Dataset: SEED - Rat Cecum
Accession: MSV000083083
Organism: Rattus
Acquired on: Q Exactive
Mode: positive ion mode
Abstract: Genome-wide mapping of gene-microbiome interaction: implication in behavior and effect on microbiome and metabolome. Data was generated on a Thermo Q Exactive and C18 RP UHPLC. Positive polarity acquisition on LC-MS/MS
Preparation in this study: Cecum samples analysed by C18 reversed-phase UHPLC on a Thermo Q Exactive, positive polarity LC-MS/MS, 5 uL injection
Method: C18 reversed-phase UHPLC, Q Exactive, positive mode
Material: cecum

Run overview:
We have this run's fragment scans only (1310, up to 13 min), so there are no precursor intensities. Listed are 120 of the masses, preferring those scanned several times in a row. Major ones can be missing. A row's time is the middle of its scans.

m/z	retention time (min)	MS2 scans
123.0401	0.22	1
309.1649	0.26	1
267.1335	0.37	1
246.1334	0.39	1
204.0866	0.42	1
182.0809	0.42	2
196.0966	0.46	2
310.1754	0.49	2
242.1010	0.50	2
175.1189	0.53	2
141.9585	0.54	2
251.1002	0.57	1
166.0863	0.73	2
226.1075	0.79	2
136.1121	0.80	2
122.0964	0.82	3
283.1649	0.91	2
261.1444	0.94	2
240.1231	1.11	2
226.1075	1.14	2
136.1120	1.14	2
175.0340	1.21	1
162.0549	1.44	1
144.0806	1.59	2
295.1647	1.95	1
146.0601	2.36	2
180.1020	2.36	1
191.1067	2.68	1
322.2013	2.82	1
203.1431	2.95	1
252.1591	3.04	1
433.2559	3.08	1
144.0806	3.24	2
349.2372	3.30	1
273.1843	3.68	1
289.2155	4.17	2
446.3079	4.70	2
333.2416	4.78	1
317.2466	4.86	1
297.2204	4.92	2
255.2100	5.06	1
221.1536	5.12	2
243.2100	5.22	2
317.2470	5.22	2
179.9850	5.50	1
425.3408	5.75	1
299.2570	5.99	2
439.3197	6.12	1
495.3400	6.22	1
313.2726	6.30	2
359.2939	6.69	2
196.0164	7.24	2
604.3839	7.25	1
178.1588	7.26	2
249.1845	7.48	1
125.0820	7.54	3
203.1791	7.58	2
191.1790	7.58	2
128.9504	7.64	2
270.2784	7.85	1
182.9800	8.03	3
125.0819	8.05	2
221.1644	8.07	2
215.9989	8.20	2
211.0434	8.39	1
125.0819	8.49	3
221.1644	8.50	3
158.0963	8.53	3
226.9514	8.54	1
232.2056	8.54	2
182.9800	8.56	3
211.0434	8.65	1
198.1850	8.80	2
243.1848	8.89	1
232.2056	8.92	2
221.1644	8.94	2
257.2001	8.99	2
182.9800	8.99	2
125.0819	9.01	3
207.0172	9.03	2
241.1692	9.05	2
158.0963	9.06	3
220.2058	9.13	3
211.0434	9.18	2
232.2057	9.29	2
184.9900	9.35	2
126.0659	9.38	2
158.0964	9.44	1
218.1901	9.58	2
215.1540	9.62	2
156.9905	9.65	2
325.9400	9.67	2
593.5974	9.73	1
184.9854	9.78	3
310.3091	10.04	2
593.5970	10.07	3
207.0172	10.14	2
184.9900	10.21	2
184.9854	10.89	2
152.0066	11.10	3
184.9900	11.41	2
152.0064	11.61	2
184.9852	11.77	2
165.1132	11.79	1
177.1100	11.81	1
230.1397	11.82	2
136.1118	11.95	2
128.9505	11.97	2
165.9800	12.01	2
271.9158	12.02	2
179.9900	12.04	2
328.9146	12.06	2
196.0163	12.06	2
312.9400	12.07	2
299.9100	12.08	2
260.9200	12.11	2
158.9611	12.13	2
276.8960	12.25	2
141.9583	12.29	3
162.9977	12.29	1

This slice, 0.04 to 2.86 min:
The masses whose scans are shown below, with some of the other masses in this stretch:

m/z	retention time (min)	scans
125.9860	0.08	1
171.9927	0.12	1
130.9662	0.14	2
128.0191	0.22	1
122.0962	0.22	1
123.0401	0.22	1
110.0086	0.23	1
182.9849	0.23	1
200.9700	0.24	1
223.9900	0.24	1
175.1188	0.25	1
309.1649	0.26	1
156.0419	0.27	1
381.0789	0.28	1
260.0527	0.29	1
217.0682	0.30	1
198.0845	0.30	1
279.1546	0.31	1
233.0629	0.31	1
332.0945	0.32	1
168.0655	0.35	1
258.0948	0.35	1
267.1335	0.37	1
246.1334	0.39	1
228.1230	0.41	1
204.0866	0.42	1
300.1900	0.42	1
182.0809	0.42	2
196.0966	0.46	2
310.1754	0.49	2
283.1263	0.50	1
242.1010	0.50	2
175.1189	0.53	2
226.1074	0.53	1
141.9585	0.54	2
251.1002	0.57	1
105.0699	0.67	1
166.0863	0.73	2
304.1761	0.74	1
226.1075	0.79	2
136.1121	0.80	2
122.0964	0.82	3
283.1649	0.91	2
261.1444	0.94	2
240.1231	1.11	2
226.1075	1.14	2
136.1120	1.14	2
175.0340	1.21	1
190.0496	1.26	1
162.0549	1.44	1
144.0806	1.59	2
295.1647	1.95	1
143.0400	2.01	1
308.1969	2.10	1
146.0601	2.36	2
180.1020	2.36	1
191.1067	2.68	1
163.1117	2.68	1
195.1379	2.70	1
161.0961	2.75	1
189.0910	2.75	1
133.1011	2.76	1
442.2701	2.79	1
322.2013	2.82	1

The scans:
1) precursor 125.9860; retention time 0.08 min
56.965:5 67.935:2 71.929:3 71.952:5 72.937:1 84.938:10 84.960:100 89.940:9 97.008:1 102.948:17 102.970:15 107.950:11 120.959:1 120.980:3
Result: Likely inorganic or metal-containing ion.

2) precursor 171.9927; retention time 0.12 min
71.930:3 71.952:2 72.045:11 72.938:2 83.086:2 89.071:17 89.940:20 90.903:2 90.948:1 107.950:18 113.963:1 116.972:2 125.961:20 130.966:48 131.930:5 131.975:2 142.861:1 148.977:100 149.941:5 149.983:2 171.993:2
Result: Likely inorganic or metal-containing ion.

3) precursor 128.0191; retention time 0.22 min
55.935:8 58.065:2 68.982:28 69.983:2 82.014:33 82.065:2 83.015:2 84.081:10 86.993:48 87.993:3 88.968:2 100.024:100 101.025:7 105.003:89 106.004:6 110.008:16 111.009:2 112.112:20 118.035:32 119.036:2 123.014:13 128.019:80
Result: Reads as magnesium adduct ion (MgC3H6NO3+).

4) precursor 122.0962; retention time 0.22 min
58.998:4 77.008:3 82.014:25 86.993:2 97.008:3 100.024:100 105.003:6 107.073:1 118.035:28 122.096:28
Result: Ion formula probably C8H12N+. Much of the strong signal is not assigned to this ion.

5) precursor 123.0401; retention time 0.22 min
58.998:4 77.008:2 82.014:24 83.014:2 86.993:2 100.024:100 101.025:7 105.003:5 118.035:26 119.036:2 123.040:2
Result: Reads as magnesium adduct ion (MgC4H7N2O+).

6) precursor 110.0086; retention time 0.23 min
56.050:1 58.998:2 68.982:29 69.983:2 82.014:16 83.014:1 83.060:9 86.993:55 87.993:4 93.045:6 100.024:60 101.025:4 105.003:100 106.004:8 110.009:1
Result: Reads as magnesium adduct ion (MgC3H4NO2+).

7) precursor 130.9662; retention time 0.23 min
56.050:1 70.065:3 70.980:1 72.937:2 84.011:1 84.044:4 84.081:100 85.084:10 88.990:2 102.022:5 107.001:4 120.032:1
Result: Reads as iron adduct ion (FeC2H5NO2+). This scan alone may not settle the call.

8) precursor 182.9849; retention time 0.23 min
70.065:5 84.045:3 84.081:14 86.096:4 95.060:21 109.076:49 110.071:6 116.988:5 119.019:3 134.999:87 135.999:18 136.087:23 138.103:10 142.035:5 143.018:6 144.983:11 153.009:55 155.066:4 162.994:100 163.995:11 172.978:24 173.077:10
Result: Likely inorganic or metal-containing ion. This scan alone may not settle the call.

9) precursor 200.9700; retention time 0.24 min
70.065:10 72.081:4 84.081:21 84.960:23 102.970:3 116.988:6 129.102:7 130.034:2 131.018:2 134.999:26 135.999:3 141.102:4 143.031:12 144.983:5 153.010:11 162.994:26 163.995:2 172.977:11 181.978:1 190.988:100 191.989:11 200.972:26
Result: Not annotated.

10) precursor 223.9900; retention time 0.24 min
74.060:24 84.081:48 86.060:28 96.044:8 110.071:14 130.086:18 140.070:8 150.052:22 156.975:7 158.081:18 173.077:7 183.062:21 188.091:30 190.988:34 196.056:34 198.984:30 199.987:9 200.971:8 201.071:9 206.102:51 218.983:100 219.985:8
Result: No annotation.

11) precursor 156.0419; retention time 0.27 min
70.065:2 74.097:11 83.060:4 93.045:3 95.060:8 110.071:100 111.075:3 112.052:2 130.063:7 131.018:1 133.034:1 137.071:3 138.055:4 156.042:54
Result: Likely inorganic or metal-containing ion. This scan alone may not settle the call.

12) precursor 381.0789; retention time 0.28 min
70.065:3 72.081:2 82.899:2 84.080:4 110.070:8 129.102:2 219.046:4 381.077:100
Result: Likely inorganic or metal-containing ion. This scan alone may not settle the call.

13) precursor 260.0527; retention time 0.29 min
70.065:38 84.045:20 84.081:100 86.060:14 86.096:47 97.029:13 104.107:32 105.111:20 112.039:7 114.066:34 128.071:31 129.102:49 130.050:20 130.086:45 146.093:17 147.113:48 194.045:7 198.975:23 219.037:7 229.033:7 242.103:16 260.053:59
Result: Ion formula probably C11H11NNaO5+. This ion alone may not settle the call.

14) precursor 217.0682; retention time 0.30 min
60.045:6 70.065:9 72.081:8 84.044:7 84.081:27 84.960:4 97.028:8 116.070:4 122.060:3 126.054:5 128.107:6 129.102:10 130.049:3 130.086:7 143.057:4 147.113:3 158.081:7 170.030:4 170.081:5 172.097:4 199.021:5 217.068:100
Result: Small ions: 122.060 C7H8NO+, 84.044 C4H6NO+, 70.065 C4H8N+, 60.045 C2H6NO+.

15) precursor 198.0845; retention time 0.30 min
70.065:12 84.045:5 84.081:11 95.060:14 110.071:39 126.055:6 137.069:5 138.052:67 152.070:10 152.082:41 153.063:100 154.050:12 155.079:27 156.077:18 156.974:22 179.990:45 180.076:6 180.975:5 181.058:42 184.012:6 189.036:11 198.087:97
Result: Neutral losses: NH3 to 181.058, HNCO to 155.079, CH3NO to 153.063. Small ions: 156.077 C6H10N3O2+, 84.045 C4H6NO+, 70.065 C4H8N+.

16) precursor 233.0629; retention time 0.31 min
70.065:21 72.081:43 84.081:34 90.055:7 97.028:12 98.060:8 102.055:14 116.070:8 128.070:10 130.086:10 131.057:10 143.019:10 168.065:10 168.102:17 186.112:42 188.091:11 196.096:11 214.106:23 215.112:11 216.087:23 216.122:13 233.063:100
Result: Small ions: 168.065 C8H10NO3+, 128.070 C6H10NO2+, 102.055 C4H8NO2+, 97.028 C5H5O2+, 70.065 C4H8N+.

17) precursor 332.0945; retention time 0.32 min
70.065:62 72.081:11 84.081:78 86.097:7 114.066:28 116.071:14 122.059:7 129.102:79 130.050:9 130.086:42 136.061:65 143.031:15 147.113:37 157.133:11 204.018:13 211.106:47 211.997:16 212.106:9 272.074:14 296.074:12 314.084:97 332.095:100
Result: Neutral losses: H2O to 314.084, 2 H2O to 296.074, C2H4O2 to 272.074. Assigned ions: 314.084 C11H17NNaO8+, 272.074 C9H15NNaO7+, 143.031 C4H8NaO4+, 130.086 C6H12NO2+, 84.081 C5H10N+, 70.065 C4H8N+. Ion formula probably C11H19NNaO9+.

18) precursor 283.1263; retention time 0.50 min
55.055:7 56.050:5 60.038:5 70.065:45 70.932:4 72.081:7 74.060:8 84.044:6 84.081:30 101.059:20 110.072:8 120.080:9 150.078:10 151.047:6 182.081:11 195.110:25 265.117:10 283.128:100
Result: Composition C11H20N2NaO5+; not identified further. This ion alone may not settle the call.

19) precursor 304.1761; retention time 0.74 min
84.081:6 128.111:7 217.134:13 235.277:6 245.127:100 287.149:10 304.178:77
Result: Peaks explained: 287.149 C15H19N4O2+, 245.127 C14H17N2O2+, 217.134 C13H17N2O+, 84.081 C5H10N+. C15H22N5O2+; most likely C15H21N5O2 as [M+H]+. No structure assigned.
Candidates for C15H21N5O2 [M+H]+, with the chance of each:
0.35 N=C(N)NCCCC1NC(=O)C(Cc2ccccc2)NC1=O
0.65 other

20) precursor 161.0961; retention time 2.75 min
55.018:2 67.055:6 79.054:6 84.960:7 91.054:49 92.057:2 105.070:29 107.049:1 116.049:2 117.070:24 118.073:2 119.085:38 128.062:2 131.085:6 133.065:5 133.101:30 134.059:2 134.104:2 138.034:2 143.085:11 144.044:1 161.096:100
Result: Composition C11H13O+; not identified further.

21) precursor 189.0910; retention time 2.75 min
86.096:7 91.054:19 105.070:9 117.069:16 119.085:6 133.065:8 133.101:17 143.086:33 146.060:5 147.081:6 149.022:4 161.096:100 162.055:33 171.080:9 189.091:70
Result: Peaks explained: 161.096 C11H13O+, 143.086 C11H11+, 133.101 C10H13+, 91.054 C7H7+. Composition C12H13O2+; not identified further.
Candidates for C12H14O3 [M+H-H2O]+, with the chance of each:
0.07 7-(5-oxocyclopenten-1-yl)hept-5-ynoic acid, O=C(O)CCCC#CCC1=CCCC1=O
0.03 9-butylidene-8,10-dioxatricyclo[4.3.1.01,6]dec-4-en-7-one, CCCC=C1OC(=O)C23C=CCCC12O3
0.90 other

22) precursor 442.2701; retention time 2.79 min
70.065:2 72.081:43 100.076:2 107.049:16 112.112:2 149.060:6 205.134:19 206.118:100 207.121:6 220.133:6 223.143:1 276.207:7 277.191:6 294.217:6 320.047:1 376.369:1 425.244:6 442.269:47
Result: Assigned ions: 277.191 C16H25N2O2+, 276.207 C16H26N3O+, 206.118 C12H16NO2+, 205.134 C12H17N2O+, 107.049 C7H7O+, 72.081 C4H10N+. C25H36N3O4+; most likely C25H35N3O4 as [M+H]+. No structure assigned. Class: Phenols.
Candidates for C25H35N3O4 [M+H]+, with the chance of each:
0.17 NCCCCN(CCCNC(=O)CCc1ccc(O)cc1)C(=O)CCc1ccc(O)cc1 (in silico)
0.03 O=C(CCc1ccc(O)cc1)NCCCCNCCCNC(=O)CCc1ccc(O)cc1 (in silico)
0.80 other

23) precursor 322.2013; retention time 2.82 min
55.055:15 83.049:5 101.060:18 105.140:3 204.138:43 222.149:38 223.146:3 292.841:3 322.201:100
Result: Peaks explained: 222.149 C13H20NO2+, 204.138 C13H18NO+, 101.060 C5H9O2+, 55.055 C4H7+. Composition C18H28NO4+; not identified further.

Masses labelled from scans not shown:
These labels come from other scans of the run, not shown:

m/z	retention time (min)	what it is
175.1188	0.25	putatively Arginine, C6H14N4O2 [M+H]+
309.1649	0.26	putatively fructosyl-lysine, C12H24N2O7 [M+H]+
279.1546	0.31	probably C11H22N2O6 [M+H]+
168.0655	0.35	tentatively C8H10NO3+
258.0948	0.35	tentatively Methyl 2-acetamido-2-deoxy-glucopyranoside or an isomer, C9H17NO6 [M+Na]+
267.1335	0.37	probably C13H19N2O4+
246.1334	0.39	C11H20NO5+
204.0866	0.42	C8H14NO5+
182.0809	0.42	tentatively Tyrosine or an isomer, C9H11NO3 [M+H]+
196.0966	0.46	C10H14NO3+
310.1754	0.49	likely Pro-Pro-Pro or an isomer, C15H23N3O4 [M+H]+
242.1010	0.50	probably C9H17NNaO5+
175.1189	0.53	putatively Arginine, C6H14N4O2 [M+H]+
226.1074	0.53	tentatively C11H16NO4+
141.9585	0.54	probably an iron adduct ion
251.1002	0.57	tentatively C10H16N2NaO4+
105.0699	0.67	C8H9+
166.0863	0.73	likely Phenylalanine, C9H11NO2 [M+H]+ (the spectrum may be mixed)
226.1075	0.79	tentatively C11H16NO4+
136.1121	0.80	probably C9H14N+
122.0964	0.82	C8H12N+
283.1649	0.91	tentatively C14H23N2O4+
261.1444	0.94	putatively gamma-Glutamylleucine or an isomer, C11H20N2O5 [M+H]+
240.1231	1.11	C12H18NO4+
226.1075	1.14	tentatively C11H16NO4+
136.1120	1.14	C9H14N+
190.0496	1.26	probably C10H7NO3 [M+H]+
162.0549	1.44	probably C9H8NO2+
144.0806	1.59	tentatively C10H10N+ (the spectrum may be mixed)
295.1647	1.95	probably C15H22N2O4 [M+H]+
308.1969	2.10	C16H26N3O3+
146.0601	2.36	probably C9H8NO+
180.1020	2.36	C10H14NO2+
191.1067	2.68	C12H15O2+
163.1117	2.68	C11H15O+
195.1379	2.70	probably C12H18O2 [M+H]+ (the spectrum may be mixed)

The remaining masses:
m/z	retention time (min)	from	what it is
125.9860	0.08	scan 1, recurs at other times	probably an inorganic or metal-containing ion (perhaps background, or a peak's tail)
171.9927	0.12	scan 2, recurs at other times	probably an inorganic or metal-containing ion (perhaps background, or a peak's tail)
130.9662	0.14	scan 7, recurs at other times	probably an iron adduct ion (perhaps background, or a peak's tail)
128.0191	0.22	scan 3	probably a magnesium adduct ion
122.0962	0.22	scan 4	tentatively C8H12N+ (the spectrum may be mixed)
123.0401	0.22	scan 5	probably a magnesium adduct ion
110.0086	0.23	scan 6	probably a magnesium adduct ion
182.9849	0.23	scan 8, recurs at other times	probably an inorganic or metal-containing ion (perhaps background, or a peak's tail)
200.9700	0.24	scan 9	unassigned
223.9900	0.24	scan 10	unassigned
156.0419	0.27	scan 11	probably an inorganic or metal-containing ion
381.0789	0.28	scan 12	probably an inorganic or metal-containing ion
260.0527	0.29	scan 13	tentatively C11H11NNaO5+
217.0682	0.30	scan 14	unassigned
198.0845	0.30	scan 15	unassigned
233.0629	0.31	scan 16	unassigned
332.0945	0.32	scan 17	tentatively C11H19NNaO9+
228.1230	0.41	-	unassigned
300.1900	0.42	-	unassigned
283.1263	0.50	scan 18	probably C11H20N2NaO5+
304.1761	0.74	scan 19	probably C15H21N5O2 [M+H]+
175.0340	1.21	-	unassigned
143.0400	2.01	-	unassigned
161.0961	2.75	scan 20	C11H13O+
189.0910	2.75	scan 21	C12H13O2+
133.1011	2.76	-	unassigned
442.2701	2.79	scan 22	probably C25H35N3O4 [M+H]+
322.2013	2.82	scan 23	C18H28NO4+